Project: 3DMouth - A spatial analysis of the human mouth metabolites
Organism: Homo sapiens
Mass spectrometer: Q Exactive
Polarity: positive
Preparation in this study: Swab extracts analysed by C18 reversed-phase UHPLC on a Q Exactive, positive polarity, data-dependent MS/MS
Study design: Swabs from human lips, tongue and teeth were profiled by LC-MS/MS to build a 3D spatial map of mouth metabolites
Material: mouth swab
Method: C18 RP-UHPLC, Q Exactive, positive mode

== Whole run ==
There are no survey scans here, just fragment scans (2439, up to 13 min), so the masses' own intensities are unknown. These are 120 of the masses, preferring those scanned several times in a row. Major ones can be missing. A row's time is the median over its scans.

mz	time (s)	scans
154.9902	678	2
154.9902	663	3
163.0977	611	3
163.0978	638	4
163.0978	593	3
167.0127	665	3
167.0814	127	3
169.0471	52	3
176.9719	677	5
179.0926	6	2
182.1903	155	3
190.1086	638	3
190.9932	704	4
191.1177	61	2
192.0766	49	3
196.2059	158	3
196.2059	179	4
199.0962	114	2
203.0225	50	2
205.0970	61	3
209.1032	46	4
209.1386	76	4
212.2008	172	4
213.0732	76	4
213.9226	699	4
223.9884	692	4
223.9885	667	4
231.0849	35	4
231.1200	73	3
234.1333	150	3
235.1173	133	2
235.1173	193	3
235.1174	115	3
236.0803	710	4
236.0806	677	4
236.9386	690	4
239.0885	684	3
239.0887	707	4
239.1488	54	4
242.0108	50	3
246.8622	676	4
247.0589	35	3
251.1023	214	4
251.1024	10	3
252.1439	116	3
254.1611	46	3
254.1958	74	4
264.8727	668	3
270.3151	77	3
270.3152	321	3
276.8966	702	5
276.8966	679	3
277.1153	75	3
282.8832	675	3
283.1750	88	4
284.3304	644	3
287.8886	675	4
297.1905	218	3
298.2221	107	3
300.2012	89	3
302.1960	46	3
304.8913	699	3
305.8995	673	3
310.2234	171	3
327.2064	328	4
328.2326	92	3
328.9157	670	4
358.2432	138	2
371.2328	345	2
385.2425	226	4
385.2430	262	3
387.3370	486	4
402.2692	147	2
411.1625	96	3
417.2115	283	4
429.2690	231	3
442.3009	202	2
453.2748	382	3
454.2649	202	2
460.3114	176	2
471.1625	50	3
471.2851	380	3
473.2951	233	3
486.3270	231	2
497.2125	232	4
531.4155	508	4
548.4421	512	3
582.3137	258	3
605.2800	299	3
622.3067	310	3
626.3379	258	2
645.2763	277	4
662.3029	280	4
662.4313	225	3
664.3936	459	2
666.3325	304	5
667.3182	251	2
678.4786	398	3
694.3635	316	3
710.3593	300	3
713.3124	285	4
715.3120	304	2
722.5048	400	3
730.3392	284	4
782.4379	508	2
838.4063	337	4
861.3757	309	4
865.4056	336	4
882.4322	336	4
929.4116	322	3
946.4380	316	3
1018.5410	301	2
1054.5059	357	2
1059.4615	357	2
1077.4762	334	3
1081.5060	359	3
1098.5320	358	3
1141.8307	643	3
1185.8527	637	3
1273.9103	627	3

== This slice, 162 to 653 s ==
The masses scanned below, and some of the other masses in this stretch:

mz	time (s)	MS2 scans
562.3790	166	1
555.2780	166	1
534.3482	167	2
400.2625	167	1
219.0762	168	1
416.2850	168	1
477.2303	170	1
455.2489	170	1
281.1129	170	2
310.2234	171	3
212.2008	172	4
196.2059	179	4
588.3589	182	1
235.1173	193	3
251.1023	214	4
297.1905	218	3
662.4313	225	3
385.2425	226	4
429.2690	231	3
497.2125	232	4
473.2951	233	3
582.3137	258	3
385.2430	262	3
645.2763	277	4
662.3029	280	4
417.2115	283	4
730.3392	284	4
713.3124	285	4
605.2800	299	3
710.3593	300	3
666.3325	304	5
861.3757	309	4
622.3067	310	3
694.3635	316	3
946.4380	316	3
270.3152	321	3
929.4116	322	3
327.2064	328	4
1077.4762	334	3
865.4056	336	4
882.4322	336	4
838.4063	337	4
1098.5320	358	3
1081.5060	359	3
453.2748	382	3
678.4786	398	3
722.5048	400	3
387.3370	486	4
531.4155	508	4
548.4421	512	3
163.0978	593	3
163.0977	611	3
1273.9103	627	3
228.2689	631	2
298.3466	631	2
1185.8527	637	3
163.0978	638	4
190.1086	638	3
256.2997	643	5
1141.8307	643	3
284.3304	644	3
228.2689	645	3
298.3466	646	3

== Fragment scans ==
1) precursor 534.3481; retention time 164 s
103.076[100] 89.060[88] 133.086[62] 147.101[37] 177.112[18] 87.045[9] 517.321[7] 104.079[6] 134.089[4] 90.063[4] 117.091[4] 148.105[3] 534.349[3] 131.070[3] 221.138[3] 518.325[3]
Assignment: Likely COCCOCCOCCOCCOCCOCCOCCOCCOCCOCCOCCO (C23H48O12, [M+NH4]+). (p = 0.77).
Possible structures for C23H48O12 [M+NH4]+ (probability):
- COCCOCCOCCOCCOCCOCCOCCOCCOCCOCCOCCO: 0.77
- not listed: 0.23
Peak formulas, by exact mass:
- m/z 534.349 C23H52NO12+ precursor
- m/z 517.321 C23H49O12+
- m/z 177.112 C8H17O4+
- m/z 147.101 C7H15O3+ (*CCOCCOCCOC)
- m/z 103.076 C5H11O2+ (*CCOCCOC)
- m/z 89.060 C4H9O2+
- m/z 87.045 C4H7O2+

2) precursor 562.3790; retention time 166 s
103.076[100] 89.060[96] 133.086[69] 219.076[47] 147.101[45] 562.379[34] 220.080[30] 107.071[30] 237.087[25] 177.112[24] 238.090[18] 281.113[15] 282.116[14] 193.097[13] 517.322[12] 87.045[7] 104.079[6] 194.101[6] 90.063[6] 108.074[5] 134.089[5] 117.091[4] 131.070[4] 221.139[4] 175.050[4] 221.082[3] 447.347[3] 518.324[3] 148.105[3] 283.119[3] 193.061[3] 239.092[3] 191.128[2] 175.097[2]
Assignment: Ion formula probably C25H56NO12+. (p = 0.70).
Peak formulas, by exact mass:
- m/z 562.379 C25H56NO12+ precursor
- m/z 517.322 C23H49O12+
- m/z 238.090 C8H16NO7+
- m/z 220.080 C8H14NO6+
- m/z 177.112 C8H17O4+
- m/z 147.101 C7H15O3+
- m/z 117.091 C6H13O2+
- m/z 107.071 C4H11O3+
- m/z 103.076 C5H11O2+
- m/z 89.060 C4H9O2+
- m/z 87.045 C4H7O2+

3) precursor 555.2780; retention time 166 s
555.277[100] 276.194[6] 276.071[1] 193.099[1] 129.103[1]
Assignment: Comes out with scan 1, and the two masses fit one molecule, C23H48O12, as [M+NH4]+ there and [M+K]+ here. Tentatively COCCOCCOCCOCCOCCOCCOCCOCCOCCOCCOCCO (C23H48O12, [M+K]+). (p = 0.62). Class: Organooxygen compounds. Another ion of the same compound would help confirm this.
Peak formulas, by exact mass:
- m/z 555.277 C23H48KO12+ precursor
- m/z 193.099 C10H18KO+

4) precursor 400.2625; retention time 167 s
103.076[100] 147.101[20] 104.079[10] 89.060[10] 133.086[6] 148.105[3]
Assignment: Ion formula probably C18H39O9+. The selected precursor is its M+1 isotope peak. (p = 0.68)

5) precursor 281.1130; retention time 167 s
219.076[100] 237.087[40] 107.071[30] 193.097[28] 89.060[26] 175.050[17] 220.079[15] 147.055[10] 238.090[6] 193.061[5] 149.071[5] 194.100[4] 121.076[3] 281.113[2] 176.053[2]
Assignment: Ranked ion formulas (unconfirmed): C13H17N2O5+ 0.51. The first would be C13H16N2O5 as [M+H]+. Under C13H17N2O5+: fragment formulas: 237.087 C11H13N2O4+, 219.076 C11H11N2O3+, 193.097 C10H13N2O2+, 193.061 C9H9N2O3+, 175.050 C9H7N2O2+, 149.071 C8H9N2O+, 147.055 C8H7N2O+, 107.071 C4H11O3+, 89.060 C4H9O2+. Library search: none.

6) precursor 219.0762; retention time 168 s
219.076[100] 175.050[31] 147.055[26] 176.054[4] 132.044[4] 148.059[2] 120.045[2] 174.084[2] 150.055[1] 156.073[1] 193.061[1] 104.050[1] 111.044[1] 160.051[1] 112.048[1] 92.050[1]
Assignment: Likely formula C11H10N2O3 ([M+H]+, ion C11H11N2O3+). (p = 0.73).
Peak formulas, by exact mass:
- m/z 219.076 C11H11N2O3+ precursor
- m/z 175.050 C9H7N2O2+
- m/z 150.055 C8H8NO2+
- m/z 147.055 C8H7N2O+
- m/z 132.044 C8H6NO+
- m/z 120.045 C7H6NO+

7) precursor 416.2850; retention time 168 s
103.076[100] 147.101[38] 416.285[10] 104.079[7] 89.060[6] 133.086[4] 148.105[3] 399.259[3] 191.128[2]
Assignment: Likely COCCOCCOCCOCCOCCOCCOCCOCCOC (C18H38O9, [M+NH4]+). (p = 0.79). Class: Organooxygen compounds.
Possible structures for C18H38O9 [M+NH4]+ (probability):
- COCCOCCOCCOCCOCCOCCOCCOCCOC: 0.79
- not listed: 0.21
Peak formulas, by exact mass:
- m/z 416.285 C18H42NO9+ precursor
- m/z 147.101 C7H15O3+ (*CCOCCOCCOC)
- m/z 103.076 C5H11O2+ (*CCOCCOC)
- m/z 89.060 C4H9O2+ (*COCCOC)

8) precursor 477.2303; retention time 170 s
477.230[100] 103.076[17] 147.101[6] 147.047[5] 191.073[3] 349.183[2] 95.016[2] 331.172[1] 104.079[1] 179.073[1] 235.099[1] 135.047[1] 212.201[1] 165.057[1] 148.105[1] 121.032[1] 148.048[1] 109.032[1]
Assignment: Tentatively O=C(O)CCCCC(=O)OCCOCCOCCOCCOCCOCCOCCO or a related isomer (C20H38O11, [M+Na]+). Another ion of the same compound would help confirm this. (p = 0.51).
Peak formulas, by exact mass:
- m/z 477.230 C20H38NaO11+ precursor
- m/z 331.172 C14H28NaO7+
- m/z 235.099 C13H15O4+
- m/z 147.101 C7H15O3+
- m/z 103.076 C5H11O2+

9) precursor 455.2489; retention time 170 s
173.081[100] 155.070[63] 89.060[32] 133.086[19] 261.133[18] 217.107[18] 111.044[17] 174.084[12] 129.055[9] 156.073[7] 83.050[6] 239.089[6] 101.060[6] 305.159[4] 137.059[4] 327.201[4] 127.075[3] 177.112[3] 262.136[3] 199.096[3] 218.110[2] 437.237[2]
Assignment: Elutes with scan 8, and together they fit one molecule, C20H38O11, as [M+Na]+ there and [M+H]+ here. So this ion is probably C20H39O11+.
Possible structures for C20H38O11 [M+H]+ (probability):
- O=C(O)CCCCC(=O)OCCOCCOCCOCCOCCOCCOCCO: 0.43
- not listed: 0.57
Peak formulas, by exact mass:
- m/z 305.159 C14H25O7+
- m/z 261.133 C12H21O6+
- m/z 129.055 C6H9O3+
- m/z 111.044 C6H7O2+
- m/z 101.060 C5H9O2+
- m/z 89.060 C4H9O2+
- m/z 83.050 C5H7O+

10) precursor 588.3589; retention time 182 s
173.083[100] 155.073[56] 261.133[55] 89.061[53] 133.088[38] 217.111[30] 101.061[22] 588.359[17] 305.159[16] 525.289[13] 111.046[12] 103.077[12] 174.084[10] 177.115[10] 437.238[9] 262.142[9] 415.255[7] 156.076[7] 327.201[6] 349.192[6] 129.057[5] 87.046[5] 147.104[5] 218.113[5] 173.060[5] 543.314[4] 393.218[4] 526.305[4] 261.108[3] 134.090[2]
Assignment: The ion is C26H54NO13+. (p = 0.98).
Peak formulas, by exact mass:
- m/z 588.359 C26H54NO13+ precursor
- m/z 525.289 C24H45O12+
- m/z 415.255 C18H39O10+
- m/z 327.201 C14H31O8+
- m/z 305.159 C14H25O7+
- m/z 261.133 C12H21O6+
- m/z 173.060 C11H9O2+
- m/z 147.104 C7H15O3+
- m/z 129.057 C6H9O3+
- m/z 111.046 C6H7O2+
- m/z 103.077 C5H11O2+
- m/z 101.061 C5H9O2+
- m/z 89.061 C4H9O2+
- m/z 87.046 C4H7O2+

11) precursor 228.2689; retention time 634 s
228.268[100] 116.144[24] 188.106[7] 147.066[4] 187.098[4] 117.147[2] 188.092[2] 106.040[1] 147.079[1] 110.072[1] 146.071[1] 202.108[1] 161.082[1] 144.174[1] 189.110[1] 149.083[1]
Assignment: The ion is C15H34N+. (p = 0.96). Class: Organonitrogen compounds.
Peak formulas, by exact mass:
- m/z 228.268 C15H34N+ precursor
- m/z 116.144 C7H18N+

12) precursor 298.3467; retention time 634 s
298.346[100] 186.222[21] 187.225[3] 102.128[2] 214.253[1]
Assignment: The ion is C20H44N+. (p = 0.97). Class: Organonitrogen compounds.
Peak formulas, by exact mass:
- m/z 298.346 C20H44N+ precursor
- m/z 186.222 C12H28N+
- m/z 102.128 C6H16N+

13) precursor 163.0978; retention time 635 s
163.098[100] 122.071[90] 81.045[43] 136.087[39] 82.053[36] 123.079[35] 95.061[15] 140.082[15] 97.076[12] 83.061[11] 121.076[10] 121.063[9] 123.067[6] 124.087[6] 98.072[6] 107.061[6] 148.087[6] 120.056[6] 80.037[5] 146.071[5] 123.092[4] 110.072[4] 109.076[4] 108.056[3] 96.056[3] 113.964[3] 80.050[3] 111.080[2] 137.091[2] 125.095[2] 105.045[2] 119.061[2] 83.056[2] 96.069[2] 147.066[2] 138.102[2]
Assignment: The ion is C8H11N4+. (p = 1.00).
Peak formulas, by exact mass:
- m/z 163.098 C8H11N4+ precursor
- m/z 146.071 C8H8N3+
- m/z 136.087 C7H10N3+
- m/z 124.087 C6H10N3+
- m/z 123.092 C7H11N2+
- m/z 123.067 C5H7N4+
- m/z 122.071 C6H8N3+
- m/z 121.076 C7H9N2+
- m/z 120.056 C6H6N3+
- m/z 110.072 C5H8N3+
- m/z 109.076 C6H9N2+
- m/z 107.061 C6H7N2+
- m/z 98.072 C4H8N3+
- m/z 97.076 C5H9N2+
- m/z 95.061 C5H7N2+
- m/z 83.061 C4H7N2+
- m/z 81.045 C4H5N2+

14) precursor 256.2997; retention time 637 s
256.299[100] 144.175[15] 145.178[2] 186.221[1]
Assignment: The ion is C17H38N+. (p = 1.00).
Peak formulas, by exact mass:
- m/z 256.299 C17H38N+ precursor
- m/z 186.221 C12H28N+
- m/z 144.175 C9H22N+

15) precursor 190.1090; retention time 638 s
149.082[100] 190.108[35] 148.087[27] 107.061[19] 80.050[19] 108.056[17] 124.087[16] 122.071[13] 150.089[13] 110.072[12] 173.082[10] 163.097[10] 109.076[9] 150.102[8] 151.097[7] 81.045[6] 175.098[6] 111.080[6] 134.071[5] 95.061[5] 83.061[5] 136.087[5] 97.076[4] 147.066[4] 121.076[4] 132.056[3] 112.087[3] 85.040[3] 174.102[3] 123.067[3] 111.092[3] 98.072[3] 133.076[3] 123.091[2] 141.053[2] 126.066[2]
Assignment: The ion is C9H12N5+. (p = 0.97).
Peak formulas, by exact mass:
- m/z 190.108 C9H12N5+ precursor
- m/z 163.097 C8H11N4+
- m/z 151.097 C7H11N4+
- m/z 150.102 C8H12N3+
- m/z 149.082 C7H9N4+
- m/z 148.087 C8H10N3+
- m/z 136.087 C7H10N3+
- m/z 134.071 C7H8N3+
- m/z 124.087 C6H10N3+
- m/z 122.071 C6H8N3+
- m/z 110.072 C5H8N3+
- m/z 109.076 C6H9N2+
- m/z 108.056 C5H6N3+
- m/z 107.061 C6H7N2+
- m/z 95.061 C5H7N2+
- m/z 83.061 C4H7N2+
- m/z 81.045 C4H5N2+
- m/z 80.050 C5H6N+

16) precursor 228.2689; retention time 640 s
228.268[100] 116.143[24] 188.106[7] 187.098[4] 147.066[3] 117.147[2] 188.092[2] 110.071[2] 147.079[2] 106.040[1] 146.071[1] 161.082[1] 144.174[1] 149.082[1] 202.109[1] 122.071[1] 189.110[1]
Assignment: The ion is C15H34N+. (p = 0.96).
Peak formulas, by exact mass:
- m/z 228.268 C15H34N+ precursor
- m/z 116.143 C7H18N+

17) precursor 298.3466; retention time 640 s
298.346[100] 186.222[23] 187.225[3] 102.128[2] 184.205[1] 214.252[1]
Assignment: The ion is C20H44N+. (p = 0.97).
Peak formulas, by exact mass:
- m/z 298.346 C20H44N+ precursor
- m/z 186.222 C12H28N+
- m/z 102.128 C6H16N+

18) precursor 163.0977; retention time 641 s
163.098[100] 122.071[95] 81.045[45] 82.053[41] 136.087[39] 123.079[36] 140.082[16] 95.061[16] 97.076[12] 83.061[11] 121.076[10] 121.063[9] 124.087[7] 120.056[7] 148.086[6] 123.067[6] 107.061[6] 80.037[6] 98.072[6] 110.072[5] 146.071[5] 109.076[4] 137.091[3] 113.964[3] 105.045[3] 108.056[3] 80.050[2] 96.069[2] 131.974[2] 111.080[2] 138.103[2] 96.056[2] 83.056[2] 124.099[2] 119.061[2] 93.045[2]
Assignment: The ion is C8H11N4+. (p = 1.00).
Peak formulas, by exact mass:
- m/z 163.098 C8H11N4+ precursor
- m/z 146.071 C8H8N3+
- m/z 136.087 C7H10N3+
- m/z 124.087 C6H10N3+
- m/z 123.067 C5H7N4+
- m/z 122.071 C6H8N3+
- m/z 121.076 C7H9N2+
- m/z 120.056 C6H6N3+
- m/z 110.072 C5H8N3+
- m/z 109.076 C6H9N2+
- m/z 107.061 C6H7N2+
- m/z 98.072 C4H8N3+
- m/z 97.076 C5H9N2+
- m/z 95.061 C5H7N2+
- m/z 83.061 C4H7N2+
- m/z 81.045 C4H5N2+

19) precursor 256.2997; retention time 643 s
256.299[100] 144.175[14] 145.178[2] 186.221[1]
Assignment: The ion is C17H38N+. (p = 1.00).
Peak formulas, by exact mass:
- m/z 256.299 C17H38N+ precursor
- m/z 186.221 C12H28N+
- m/z 144.175 C9H22N+

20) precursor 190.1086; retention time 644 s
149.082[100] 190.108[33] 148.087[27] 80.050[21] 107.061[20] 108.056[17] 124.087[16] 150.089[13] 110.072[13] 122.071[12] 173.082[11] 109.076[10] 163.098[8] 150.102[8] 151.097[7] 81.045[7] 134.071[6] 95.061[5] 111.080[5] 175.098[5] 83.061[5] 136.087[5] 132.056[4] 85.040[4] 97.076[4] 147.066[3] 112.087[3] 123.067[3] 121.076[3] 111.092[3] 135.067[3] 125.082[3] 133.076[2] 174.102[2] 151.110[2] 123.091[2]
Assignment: The ion is C9H12N5+. (p = 0.97).
Peak formulas, by exact mass:
- m/z 190.108 C9H12N5+ precursor
- m/z 163.098 C8H11N4+
- m/z 151.097 C7H11N4+
- m/z 150.102 C8H12N3+
- m/z 149.082 C7H9N4+
- m/z 148.087 C8H10N3+
- m/z 136.087 C7H10N3+
- m/z 134.071 C7H8N3+
- m/z 132.056 C7H6N3+
- m/z 124.087 C6H10N3+
- m/z 122.071 C6H8N3+
- m/z 110.072 C5H8N3+
- m/z 109.076 C6H9N2+
- m/z 108.056 C5H6N3+
- m/z 107.061 C6H7N2+
- m/z 95.061 C5H7N2+
- m/z 83.061 C4H7N2+
- m/z 81.045 C4H5N2+
- m/z 80.050 C5H6N+

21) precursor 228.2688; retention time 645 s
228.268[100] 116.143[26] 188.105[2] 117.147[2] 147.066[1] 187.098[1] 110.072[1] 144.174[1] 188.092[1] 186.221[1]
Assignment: The ion is C15H34N+. (p = 0.96). Class: Organonitrogen compounds.
Peak formulas, by exact mass:
- m/z 228.268 C15H34N+ precursor
- m/z 116.143 C7H18N+

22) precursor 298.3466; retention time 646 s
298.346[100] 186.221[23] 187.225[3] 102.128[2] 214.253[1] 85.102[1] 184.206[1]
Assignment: The ion is C20H44N+. (p = 0.97).
Peak formulas, by exact mass:
- m/z 298.346 C20H44N+ precursor
- m/z 186.221 C12H28N+
- m/z 102.128 C6H16N+

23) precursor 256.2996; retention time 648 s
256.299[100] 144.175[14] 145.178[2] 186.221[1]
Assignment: The ion is C17H38N+. (p = 1.00).
Peak formulas, by exact mass:
- m/z 256.299 C17H38N+ precursor
- m/z 186.221 C12H28N+
- m/z 144.175 C9H22N+

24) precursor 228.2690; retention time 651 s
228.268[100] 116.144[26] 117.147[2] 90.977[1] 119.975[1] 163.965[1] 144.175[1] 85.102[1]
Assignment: The ion is C15H34N+. (p = 1.00).
Peak formulas, by exact mass:
- m/z 228.268 C15H34N+ precursor
- m/z 116.144 C7H18N+

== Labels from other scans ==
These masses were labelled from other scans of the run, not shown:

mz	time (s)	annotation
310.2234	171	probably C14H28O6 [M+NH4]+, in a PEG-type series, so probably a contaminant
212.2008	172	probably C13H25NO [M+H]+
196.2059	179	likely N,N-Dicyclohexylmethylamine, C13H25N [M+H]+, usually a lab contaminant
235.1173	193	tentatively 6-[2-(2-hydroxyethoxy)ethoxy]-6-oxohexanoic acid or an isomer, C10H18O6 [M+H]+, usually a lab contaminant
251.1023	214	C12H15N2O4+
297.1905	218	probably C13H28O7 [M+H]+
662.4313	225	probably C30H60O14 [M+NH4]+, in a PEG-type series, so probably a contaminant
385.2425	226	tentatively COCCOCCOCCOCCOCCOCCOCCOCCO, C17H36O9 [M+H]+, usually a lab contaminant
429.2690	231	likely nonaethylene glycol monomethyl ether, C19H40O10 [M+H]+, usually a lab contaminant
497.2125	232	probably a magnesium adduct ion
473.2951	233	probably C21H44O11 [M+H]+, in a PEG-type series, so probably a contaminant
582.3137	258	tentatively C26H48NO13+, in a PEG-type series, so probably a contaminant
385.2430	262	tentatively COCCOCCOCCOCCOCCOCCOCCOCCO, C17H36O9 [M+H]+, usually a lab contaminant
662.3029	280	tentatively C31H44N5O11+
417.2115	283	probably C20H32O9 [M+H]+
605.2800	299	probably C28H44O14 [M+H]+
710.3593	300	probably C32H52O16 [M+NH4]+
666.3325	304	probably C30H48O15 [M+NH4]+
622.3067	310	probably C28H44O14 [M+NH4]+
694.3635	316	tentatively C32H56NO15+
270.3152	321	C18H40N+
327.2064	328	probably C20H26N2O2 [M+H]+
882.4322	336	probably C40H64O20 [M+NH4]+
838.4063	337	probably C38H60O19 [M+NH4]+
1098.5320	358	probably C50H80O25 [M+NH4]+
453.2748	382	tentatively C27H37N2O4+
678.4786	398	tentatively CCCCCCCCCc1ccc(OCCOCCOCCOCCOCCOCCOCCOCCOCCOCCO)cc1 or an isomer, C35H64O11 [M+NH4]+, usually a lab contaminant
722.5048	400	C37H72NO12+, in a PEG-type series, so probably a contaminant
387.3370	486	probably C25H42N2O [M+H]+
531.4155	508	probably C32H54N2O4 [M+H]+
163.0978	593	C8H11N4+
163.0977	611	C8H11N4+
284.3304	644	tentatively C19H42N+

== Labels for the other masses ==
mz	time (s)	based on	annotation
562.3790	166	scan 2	tentatively C25H56NO12+, in a PEG-type series, so probably a contaminant
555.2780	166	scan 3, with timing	probably [M+K]+ of the molecule that gives 534.3482 (likely COCCOCCOCCOCCOCCOCCOCCOCCOCCOCCOCCO), usually a lab contaminant
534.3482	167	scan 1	likely COCCOCCOCCOCCOCCOCCOCCOCCOCCOCCOCCO, C23H48O12 [M+NH4]+, usually a lab contaminant
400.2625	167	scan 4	perhaps an isotope peak of C18H39O9+
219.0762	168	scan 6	probably C11H10N2O3 [M+H]+
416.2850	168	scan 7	likely COCCOCCOCCOCCOCCOCCOCCOCCOC, C18H38O9 [M+NH4]+, usually a lab contaminant
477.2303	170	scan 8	tentatively O=C(O)CCCCC(=O)OCCOCCOCCOCCOCCOCCOCCO or an isomer, C20H38O11 [M+Na]+, usually a lab contaminant
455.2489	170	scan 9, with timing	probably [M+H]+ of the molecule that gives 477.2303 (tentatively O=C(O)CCCCC(=O)OCCOCCOCCOCCOCCOCCOCCO or an isomer), usually a lab contaminant
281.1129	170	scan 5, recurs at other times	unassigned (perhaps background, or a peak's tail)
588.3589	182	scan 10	C26H54NO13+
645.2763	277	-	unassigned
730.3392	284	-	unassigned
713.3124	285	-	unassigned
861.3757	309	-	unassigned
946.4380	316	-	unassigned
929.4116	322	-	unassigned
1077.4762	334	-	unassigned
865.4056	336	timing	probably [M+H]+ of the molecule that gives 882.4322 (C40H64O20)
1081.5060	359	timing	probably [M+H]+ of the molecule that gives 1098.5320 (C50H80O25)
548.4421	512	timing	probably [M+NH4]+ of the molecule that gives 531.4155 (C32H54N2O4)
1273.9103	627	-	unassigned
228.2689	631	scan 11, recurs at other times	C15H34N+ (perhaps background, or a peak's tail)
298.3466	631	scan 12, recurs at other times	C20H44N+ (perhaps background, or a peak's tail)
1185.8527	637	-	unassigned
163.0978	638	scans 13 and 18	C8H11N4+
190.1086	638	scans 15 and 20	C9H12N5+
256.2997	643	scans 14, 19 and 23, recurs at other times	C17H38N+ (perhaps background, or a peak's tail)
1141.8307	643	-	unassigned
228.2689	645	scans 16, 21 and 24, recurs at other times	C15H34N+ (perhaps background, or a peak's tail)
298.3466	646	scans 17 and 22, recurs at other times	C20H44N+ (perhaps background, or a peak's tail)

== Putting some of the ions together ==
- At 167 s, 2 masses probably come from one molecule, likely COCCOCCOCCOCCOCCOCCOCCOCCOCCOCCOCCO (C23H48O12), usually a lab contaminant: 534.3482 [M+NH4]+ and 555.2780 [M+K]+.
- At 170 s, 2 masses probably come from one molecule, tentatively O=C(O)CCCCC(=O)OCCOCCOCCOCCOCCOCCOCCO or an isomer (C20H38O11), usually a lab contaminant: 477.2303 [M+Na]+ and 455.2489 [M+H]+.
- At 336 s, 2 masses probably come from one molecule, C40H64O20: 882.4322 [M+NH4]+ and 865.4056 [M+H]+.
- At 358 s, 2 masses probably come from one molecule, C50H80O25: 1098.5320 [M+NH4]+ and 1081.5060 [M+H]+.
- At 508 s, 2 masses probably come from one molecule, C32H54N2O4: 531.4155 [M+H]+ and 548.4421 [M+NH4]+.